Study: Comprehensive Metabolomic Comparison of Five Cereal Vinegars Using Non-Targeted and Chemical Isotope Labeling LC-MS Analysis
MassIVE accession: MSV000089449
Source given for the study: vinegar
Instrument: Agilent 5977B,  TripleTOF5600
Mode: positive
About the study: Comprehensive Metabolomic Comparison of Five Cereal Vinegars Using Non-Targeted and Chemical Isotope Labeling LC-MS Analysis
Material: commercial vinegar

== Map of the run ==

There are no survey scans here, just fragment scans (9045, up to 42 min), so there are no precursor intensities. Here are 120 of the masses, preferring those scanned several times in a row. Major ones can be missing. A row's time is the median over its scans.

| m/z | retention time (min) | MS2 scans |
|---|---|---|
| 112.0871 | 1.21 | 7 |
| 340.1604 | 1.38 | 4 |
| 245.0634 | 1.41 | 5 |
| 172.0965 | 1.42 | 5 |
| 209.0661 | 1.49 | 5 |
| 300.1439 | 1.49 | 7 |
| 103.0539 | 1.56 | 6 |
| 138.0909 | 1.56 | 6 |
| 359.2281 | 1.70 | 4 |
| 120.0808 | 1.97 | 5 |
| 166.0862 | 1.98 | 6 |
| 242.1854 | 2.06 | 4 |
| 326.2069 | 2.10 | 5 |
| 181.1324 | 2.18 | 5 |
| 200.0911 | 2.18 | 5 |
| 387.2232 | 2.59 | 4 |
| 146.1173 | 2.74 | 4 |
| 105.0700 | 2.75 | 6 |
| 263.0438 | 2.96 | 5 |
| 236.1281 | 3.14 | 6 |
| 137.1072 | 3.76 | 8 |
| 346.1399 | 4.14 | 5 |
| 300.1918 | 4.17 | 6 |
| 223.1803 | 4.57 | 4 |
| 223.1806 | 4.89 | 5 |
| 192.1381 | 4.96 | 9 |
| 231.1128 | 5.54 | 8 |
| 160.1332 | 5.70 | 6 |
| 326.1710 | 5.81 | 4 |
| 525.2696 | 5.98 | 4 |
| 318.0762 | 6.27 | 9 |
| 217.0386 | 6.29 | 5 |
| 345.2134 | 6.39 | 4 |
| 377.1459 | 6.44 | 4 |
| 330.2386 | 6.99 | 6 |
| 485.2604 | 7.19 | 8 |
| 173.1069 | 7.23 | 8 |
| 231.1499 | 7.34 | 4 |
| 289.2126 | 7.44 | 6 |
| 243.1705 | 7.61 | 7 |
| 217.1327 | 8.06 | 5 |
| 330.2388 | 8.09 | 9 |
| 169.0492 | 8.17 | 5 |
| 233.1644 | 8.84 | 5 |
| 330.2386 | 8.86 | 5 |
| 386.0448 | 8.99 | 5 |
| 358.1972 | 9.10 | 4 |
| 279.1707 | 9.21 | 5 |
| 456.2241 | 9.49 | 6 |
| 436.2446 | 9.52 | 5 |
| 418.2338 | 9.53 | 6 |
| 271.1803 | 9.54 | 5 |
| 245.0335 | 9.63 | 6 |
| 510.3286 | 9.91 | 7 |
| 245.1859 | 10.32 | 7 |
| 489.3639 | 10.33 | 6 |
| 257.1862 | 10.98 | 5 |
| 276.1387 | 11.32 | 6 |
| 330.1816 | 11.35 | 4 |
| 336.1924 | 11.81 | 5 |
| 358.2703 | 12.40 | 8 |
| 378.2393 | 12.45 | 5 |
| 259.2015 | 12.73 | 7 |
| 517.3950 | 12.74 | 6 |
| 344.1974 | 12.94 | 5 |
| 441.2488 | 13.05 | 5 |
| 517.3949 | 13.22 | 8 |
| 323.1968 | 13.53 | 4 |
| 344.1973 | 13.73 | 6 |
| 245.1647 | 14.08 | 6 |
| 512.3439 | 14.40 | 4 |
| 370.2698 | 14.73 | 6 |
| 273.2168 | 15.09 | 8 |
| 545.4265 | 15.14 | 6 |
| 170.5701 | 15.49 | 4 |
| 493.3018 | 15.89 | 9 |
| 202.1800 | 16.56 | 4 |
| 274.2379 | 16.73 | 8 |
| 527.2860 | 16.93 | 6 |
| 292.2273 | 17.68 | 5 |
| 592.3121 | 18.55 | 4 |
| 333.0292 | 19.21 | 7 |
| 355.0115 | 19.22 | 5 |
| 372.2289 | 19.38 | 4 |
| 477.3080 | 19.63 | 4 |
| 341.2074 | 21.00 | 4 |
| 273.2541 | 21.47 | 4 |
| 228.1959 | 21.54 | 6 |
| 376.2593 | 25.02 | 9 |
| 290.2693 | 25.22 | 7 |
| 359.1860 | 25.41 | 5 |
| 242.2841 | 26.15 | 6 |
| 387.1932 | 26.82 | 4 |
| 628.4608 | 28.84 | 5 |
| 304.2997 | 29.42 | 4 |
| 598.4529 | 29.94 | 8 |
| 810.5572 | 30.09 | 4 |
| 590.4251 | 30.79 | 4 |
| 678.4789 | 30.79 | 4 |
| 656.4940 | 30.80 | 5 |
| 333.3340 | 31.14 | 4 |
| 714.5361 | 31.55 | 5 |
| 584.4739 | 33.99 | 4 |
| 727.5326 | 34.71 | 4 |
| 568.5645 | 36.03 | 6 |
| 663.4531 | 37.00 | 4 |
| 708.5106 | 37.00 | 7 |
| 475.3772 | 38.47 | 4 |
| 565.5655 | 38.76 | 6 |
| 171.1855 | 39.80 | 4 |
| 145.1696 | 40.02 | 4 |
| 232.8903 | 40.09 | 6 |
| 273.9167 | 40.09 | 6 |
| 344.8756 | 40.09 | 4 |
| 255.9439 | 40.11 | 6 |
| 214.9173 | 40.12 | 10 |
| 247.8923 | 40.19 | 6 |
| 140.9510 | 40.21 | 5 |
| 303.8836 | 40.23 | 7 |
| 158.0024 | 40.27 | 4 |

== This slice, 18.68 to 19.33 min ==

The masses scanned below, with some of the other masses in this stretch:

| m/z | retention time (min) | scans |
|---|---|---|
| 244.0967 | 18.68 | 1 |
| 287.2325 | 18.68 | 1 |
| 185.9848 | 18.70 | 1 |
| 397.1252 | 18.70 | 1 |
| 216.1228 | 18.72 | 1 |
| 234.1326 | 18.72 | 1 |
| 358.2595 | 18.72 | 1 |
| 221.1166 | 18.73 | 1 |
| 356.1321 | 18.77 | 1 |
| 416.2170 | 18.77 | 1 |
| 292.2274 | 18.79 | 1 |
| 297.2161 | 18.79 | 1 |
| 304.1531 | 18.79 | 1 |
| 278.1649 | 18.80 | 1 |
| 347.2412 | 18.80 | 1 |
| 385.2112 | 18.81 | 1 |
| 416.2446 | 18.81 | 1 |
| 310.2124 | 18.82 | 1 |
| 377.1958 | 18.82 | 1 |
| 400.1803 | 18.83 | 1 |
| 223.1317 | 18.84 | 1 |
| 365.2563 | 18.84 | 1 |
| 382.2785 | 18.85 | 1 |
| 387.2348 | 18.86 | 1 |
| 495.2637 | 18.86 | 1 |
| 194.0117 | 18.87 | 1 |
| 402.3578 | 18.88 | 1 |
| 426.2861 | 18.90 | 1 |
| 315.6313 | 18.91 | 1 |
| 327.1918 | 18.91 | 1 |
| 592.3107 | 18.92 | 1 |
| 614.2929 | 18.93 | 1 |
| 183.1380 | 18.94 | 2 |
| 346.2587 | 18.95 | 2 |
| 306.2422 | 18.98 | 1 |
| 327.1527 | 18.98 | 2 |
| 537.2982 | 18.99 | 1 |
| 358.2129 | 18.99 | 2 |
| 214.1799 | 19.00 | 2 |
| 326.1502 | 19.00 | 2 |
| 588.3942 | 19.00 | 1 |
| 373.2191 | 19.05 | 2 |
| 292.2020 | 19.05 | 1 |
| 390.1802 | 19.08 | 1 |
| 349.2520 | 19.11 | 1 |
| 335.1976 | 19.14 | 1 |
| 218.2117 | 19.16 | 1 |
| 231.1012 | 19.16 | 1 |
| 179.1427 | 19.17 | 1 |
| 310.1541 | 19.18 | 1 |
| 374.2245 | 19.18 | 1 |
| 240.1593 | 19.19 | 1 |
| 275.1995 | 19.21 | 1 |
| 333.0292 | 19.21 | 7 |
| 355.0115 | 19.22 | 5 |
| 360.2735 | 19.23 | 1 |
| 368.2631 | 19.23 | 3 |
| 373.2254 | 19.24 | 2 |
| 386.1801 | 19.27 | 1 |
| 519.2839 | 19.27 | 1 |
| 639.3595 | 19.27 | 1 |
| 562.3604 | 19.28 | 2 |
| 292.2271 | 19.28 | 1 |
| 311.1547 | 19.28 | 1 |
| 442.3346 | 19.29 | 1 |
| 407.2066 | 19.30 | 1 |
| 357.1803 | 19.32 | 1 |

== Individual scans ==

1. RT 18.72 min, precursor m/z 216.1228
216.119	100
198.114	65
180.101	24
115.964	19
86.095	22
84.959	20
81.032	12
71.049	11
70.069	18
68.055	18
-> Precursor loses H2O to 198.114. Low-mass fragments fit 86.095 C5H12N+.

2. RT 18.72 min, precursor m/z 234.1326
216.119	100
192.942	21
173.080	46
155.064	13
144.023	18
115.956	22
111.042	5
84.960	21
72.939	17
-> Tentative composition C10H20NO5+. Another ion of the same compound would help confirm this.

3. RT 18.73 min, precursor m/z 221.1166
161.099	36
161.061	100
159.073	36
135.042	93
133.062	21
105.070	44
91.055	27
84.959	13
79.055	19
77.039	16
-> Ion C13H17O3+, likely [M+H]+ of C13H16O3; structure open.

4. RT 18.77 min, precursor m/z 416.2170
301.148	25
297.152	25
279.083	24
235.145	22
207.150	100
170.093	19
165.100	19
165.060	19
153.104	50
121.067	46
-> Low-mass fragments fit 153.104 C8H13N2O+.

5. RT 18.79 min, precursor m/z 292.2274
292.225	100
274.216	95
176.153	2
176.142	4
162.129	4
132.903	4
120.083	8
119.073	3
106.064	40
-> Ion C18H30NO2+, likely [M+H]+ of C18H29NO2; structure open. A better scan would help confirm this.
Peak formulas, by exact mass:
  274.216 C18H28NO+ (H2O lost)
  292.225 precursor

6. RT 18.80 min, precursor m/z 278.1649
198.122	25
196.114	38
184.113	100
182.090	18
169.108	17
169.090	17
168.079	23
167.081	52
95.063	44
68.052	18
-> Unassigned.

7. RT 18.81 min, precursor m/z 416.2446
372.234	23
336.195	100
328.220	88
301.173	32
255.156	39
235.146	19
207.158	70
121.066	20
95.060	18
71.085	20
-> Low-mass fragments fit 95.060 C5H7N2+, 71.085 C5H11+.

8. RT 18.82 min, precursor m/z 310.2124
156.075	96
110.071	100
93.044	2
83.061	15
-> Tentatively C10:0 N-Acyl Histidine, CCCCCCCCCC(=O)NC(Cc1cnc[nH]1)C(=O)O (C16H27N3O3, [M+H]+).
Ranked candidates for C16H27N3O3 [M+H]+:
  C10:0 N-Acyl Histidine, CCCCCCCCCC(=O)NC(Cc1cnc[nH]1)C(=O)O 61%
  other 39%
Peak formulas, by exact mass:
  83.061 C4H7N2+
  110.071 C5H8N3+

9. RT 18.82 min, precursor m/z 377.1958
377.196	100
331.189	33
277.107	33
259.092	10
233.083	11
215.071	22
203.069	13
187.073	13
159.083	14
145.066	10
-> Ion C21H29O6+, likely [M+H]+ of C21H28O6; structure open.
Peak formulas, by exact mass:
  145.066 C10H9O+
  203.069 C12H11O3+ (C9H18O3 lost)
  215.071 C13H11O3+ (C8H18O3 lost)
  277.107 C15H17O5+ (C6H12O lost)
  331.189 C20H27O4+ (CH2O2 lost)
  377.196 precursor

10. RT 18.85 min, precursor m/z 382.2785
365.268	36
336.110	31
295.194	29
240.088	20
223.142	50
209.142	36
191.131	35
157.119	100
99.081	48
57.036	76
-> Unassigned.

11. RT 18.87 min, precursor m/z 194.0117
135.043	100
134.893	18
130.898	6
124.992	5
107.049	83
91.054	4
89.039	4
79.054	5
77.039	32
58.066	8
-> Low-mass fragments fit 77.039 C6H5+, 58.066 C3H8N+. Formula candidates: C8H5ClN3O+ 0.10.

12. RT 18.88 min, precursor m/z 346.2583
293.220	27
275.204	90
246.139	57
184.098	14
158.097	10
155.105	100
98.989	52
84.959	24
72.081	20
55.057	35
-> Tentative composition C18H36NO5+.

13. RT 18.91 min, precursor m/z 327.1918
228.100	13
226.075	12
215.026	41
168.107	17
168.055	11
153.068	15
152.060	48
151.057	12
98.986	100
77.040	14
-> Tentative composition C19H28NaO3+. Some main peaks are unassigned, so the spectrum may be mixed.

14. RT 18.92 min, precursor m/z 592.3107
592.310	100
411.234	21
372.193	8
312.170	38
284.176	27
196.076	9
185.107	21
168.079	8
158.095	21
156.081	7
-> Ion C32H42N5O6+, likely [M+H]+ of C32H41N5O6; structure open.
Ranked candidates for C32H41N5O6 [M+H]+:
  CC1NC(C(=O)NC(C(=O)NC(C(=O)NC(Cc2ccc(O)cc2)C(=O)O)C(C)C)C(C)C)Cc2c1[nH]c1ccccc21 (in silico) 16%
  other 84%
Peak formulas, by exact mass:
  156.081 C11H10N+
  168.079 C9H12O3+•
  185.107 C12H13N2+
  196.076 C13H10NO+
  284.176 C17H22N3O+
  312.170 C18H22N3O2+
  372.193 C20H26N3O4+
  411.234 C29H31O2+ (C3H11N5O4 lost)
  592.310 precursor

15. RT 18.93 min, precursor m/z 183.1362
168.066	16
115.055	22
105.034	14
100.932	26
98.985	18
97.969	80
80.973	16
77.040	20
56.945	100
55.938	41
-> No confident match or formula.

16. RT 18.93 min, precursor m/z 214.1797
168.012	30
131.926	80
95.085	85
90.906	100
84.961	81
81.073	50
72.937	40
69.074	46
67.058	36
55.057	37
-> The ion is C12H24NO2+. Some main peaks are unassigned, so the spectrum may be mixed.

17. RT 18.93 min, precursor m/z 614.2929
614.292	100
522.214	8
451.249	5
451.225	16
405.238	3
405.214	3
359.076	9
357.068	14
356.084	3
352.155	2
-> Comes out with scan 14, and together they fit one molecule, C32H41N5O6, as [M+H]+ there and [M+Na]+ here. The ion is then C32H41N5NaO6+.
Peak formulas, by exact mass:
  356.084 C15H15N3NaO6+
  357.068 C13H12N5NaO6+•
  614.292 precursor

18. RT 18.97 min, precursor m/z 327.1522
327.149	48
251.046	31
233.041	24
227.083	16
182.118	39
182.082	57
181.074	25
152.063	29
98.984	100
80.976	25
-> The ion is C18H20N3O3+. What was isolated is the M+1 isotope of that ion.

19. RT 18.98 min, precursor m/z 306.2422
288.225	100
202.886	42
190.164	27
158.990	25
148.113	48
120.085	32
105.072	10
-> Tentative composition C19H32NO2+.

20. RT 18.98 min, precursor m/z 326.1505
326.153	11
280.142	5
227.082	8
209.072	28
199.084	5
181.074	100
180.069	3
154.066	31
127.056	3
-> Tentatively Cc1nc(C(=O)NC(C(=O)O)C(C)C)cc2c1[nH]c1ccccc12 (C18H19N3O3, [M+H]+).
Ranked candidates for C18H19N3O3 [M+H]+:
  Cc1nc(C(=O)NC(C(=O)O)C(C)C)cc2c1[nH]c1ccccc12 65%
  other 35%
Peak formulas, by exact mass:
  154.066 C11H8N+ (C7H12N2O3 lost)
  181.074 C9H11NO3+•
  209.072 C13H9N2O+ (C5H11NO2 lost)
  227.082 C13H11N2O2+ (C5H9NO lost)
  326.153 precursor

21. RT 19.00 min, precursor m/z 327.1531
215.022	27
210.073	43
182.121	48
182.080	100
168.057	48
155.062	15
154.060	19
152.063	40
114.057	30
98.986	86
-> The ion is C18H20N3O3+. What was isolated is the M+1 isotope of that ion.

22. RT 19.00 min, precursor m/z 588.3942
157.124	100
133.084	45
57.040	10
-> The ion is C27H58NO12+.

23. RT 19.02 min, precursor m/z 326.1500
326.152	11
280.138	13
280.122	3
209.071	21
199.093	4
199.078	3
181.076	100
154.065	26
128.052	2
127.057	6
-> Tentatively Cc1nc(C(=O)NC(C(=O)O)C(C)C)cc2c1[nH]c1ccccc12 (C18H19N3O3, [M+H]+).
Ranked candidates for C18H19N3O3 [M+H]+:
  Cc1nc(C(=O)NC(C(=O)O)C(C)C)cc2c1[nH]c1ccccc12 65%
  other 35%
Peak formulas, by exact mass:
  154.065 C11H8N+ (C7H12N2O3 lost)
  181.076 C12H9N2+ (C6H11NO3 lost)
  209.071 C13H9N2O+ (C5H11NO2 lost)
  326.152 precursor

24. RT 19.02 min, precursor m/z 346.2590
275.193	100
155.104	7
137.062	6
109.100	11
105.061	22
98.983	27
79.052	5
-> Tentative composition C18H36NO5+. A better scan would help confirm this. Some main peaks are unassigned, so the spectrum may be mixed.

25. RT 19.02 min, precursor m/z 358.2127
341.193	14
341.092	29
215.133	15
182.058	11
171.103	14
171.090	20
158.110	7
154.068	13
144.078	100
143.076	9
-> Ion C20H28N3O3+, likely [M+H]+ of C20H27N3O3; structure open.
Peak formulas, by exact mass:
  171.103 C12H13N+•

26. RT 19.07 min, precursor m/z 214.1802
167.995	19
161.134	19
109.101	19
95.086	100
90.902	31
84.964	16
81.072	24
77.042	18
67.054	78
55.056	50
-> Ion C12H24NO2+, likely [M+H]+ of C12H23NO2; structure open. Some main peaks are unassigned, so the spectrum may be mixed.

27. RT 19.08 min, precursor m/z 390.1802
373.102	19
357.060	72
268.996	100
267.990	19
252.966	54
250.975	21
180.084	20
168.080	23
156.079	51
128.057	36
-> Tentative composition C23H24N3O3+. Some main peaks are unassigned, so the spectrum may be mixed.

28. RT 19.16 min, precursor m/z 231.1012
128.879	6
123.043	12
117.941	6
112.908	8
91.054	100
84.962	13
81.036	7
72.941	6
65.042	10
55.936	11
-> Ion C14H15O3+, likely [M+H]+ of C14H14O3; structure open.
Peak formulas, by exact mass:
  91.054 C7H7+ (C7H8O3 lost)
  123.043 C7H7O2+ (C7H8O lost)

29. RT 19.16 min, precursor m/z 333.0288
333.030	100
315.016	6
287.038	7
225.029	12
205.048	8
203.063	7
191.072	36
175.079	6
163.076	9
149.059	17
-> COc1cc(OC)c2c(=O)oc(CC(O)C(Cl)Cl)cc2c1; C14H14Cl2O5, [M+H]+. No standard was run.
Ranked candidates for C14H14Cl2O5 [M+H]+:
  COc1cc(OC)c2c(=O)oc(CC(O)C(Cl)Cl)cc2c1 100%
  other 0%
Peak formulas, by exact mass:
  149.059 C9H9O2+ (C5H6Cl2O3 lost)
  163.076 C10H11O2+ (C4H4Cl2O3 lost)
  191.072 C11H11O3+ (C3H4Cl2O2 lost)
  203.063 C13H12Cl+ (CH3ClO5 lost)
  333.030 precursor

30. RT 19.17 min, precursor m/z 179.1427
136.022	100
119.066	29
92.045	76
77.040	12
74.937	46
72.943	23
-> Tentative composition C12H19O+.

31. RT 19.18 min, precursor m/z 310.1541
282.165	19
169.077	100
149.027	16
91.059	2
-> Ion C18H20N3O2+, likely [M+H]+ of C18H19N3O2; structure open.
Peak formulas, by exact mass:
  169.077 C11H9N2+ (C7H11NO2 lost)

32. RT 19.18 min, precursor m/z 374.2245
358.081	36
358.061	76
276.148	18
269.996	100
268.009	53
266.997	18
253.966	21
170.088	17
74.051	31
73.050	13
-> Tentative composition C21H30N3O3+. What was isolated is the M+2 isotope of that ion.

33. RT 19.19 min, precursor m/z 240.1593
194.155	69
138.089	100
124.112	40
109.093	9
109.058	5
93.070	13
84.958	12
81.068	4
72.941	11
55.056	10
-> Ion C13H22NO3+, likely [M+H]+ of C13H21NO3; structure open.

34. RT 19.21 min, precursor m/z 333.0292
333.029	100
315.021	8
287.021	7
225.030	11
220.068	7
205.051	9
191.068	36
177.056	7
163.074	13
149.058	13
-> The ion is C14H15Cl2O5+. A better scan would help confirm this.

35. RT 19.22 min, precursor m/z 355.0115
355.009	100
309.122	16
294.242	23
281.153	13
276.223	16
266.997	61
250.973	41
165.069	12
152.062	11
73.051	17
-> Comes out with scan 29, and together they fit one molecule, C14H14Cl2O5, as [M+H]+ there and [M+Na]+ here. The ion is then C14H14Cl2NaO5+.

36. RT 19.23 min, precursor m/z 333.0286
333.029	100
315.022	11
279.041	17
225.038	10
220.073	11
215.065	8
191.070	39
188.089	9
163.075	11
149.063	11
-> Tentatively COc1cc(OC)c2c(=O)oc(CC(O)C(Cl)Cl)cc2c1 (C14H14Cl2O5, [M+H]+).

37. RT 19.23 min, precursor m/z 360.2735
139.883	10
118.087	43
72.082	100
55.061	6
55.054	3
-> Formula candidates: C19H38NO5+ 0.70. Assuming C19H38NO5+: assigned ions: 118.087 C5H12NO2+, 72.082 C4H10N+.

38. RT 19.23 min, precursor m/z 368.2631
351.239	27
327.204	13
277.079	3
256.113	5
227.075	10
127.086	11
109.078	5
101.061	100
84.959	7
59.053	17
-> Precursor loses NH3 to 351.239. Formula candidates: C17H38NO7+ 0.58. Top candidate: [M+NH4]+ of C17H34O7. Assuming C17H38NO7+: fragment formulas: 351.239 C17H35O7+, 101.061 C5H9O2+.

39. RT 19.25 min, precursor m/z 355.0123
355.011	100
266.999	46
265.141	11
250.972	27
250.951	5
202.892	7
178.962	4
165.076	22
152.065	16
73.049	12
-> Comes out with scan 29, and together they fit one molecule, C14H14Cl2O5, as [M+H]+ there and [M+Na]+ here. [M+Na]+ of C14H14Cl2O5; a weak lead is COc1cc(OC)c2c(=O)oc(CC(O)C(Cl)Cl)cc2c1 or something close to it. Another ion of the same compound would help confirm this.
Peak formulas, by exact mass:
  165.076 C6H13O5+ (C8HCl2Na lost)
  250.951 C8H5Cl2O5+ (C6H9Na lost)
  250.972 C9H5ClNaO5+ (C5H9Cl lost)
  266.999 C13H9Cl2O2+
  355.011 precursor

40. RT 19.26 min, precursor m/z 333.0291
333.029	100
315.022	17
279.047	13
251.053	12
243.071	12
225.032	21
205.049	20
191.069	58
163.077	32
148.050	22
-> The ion is C14H15Cl2O5+. A better scan would help confirm this.

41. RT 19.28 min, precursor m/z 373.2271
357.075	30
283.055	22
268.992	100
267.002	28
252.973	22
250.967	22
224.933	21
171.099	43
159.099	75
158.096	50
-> Low-mass fragments fit 158.096 C11H12N+.

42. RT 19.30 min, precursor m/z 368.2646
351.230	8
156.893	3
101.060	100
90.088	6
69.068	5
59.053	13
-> Tentative composition C17H38NO7+. This spectrum alone may not be enough to confirm it.
Peak formulas, by exact mass:
  101.060 C5H9O2+

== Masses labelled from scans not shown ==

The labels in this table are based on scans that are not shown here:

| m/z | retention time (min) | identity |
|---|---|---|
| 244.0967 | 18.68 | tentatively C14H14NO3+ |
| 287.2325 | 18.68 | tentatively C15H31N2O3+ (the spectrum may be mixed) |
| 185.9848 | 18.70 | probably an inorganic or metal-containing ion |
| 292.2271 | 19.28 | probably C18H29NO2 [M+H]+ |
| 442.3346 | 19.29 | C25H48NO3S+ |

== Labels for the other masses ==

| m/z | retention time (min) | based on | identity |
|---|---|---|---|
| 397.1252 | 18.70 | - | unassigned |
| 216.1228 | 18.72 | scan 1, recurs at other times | unassigned (perhaps background, or a peak's tail) |
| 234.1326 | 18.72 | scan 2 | tentatively C10H20NO5+ |
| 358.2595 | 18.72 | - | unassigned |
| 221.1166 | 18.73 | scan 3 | probably C13H16O3 [M+H]+ |
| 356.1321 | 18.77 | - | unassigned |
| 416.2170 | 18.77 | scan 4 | unassigned |
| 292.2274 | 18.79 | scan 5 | probably C18H29NO2 [M+H]+ |
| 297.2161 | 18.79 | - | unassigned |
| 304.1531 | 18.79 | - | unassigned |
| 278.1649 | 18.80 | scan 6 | unassigned |
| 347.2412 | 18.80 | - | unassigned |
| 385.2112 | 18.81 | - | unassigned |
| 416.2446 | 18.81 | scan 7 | unassigned |
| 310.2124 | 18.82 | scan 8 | tentatively C10:0 N-Acyl Histidine, C16H27N3O3 [M+H]+ |
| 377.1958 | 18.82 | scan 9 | probably C21H28O6 [M+H]+ |
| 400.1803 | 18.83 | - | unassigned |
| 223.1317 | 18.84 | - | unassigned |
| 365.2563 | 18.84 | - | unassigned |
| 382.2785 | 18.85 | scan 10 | unassigned |
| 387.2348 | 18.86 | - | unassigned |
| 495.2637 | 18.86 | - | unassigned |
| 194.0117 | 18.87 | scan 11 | unassigned |
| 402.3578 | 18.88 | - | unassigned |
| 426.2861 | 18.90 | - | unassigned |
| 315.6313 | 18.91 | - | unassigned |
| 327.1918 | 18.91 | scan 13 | tentatively C19H28NaO3+ (the spectrum may be mixed) |
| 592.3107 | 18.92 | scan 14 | probably C32H41N5O6 [M+H]+ |
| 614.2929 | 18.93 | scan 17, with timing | probably [M+Na]+ of the molecule that gives 592.3107 (C32H41N5O6) |
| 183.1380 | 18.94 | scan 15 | unassigned |
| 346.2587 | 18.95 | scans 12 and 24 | tentatively C18H36NO5+ |
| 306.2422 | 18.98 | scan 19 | tentatively C19H32NO2+ |
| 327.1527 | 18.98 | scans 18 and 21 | perhaps an isotope peak of C18H20N3O3+ |
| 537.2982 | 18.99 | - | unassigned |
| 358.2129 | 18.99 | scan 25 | probably C20H27N3O3 [M+H]+ |
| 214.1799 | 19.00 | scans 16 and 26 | probably C12H23NO2 [M+H]+ (the spectrum may be mixed) |
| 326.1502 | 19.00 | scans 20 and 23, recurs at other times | tentatively Cc1nc(C(=O)NC(C(=O)O)C(C)C)cc2c1[nH]c1ccccc12, C18H19N3O3 [M+H]+ (perhaps background, or a peak's tail) |
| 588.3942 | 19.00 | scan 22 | probably C27H58NO12+ |
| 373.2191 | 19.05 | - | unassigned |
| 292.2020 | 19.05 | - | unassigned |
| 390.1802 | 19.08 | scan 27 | tentatively C23H24N3O3+ (the spectrum may be mixed) |
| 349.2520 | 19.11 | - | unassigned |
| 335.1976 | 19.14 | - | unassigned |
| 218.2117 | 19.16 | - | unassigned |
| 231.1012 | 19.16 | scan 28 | probably C14H14O3 [M+H]+ |
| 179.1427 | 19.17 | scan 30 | tentatively C12H19O+ |
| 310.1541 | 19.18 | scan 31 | probably C18H19N3O2 [M+H]+ |
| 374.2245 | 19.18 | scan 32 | perhaps an isotope peak of C21H30N3O3+ |
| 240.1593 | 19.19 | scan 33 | probably C13H21NO3 [M+H]+ |
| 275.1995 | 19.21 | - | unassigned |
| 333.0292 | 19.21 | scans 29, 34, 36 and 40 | COc1cc(OC)c2c(=O)oc(CC(O)C(Cl)Cl)cc2c1, C14H14Cl2O5 [M+H]+ |
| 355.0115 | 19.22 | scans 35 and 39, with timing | probably [M+Na]+ of the molecule that gives 333.0292 (COc1cc(OC)c2c(=O)oc(CC(O)C(Cl)Cl)cc2c1) |
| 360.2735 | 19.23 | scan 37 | unassigned |
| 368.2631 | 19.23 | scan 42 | tentatively C17H38NO7+ |
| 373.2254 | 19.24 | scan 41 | unassigned |
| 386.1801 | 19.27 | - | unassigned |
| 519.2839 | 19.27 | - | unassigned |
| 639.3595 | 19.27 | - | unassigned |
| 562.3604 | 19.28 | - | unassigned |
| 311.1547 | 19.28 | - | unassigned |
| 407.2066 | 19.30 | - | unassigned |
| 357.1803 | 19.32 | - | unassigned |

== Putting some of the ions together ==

- At 18.92 min, 2 masses probably come from one molecule, C32H41N5O6: 592.3107 [M+H]+ and 614.2929 [M+Na]+.
- At 19.21 min, 2 masses probably come from one molecule, COc1cc(OC)c2c(=O)oc(CC(O)C(Cl)Cl)cc2c1 (C14H14Cl2O5): 333.0292 [M+H]+ and 355.0115 [M+Na]+.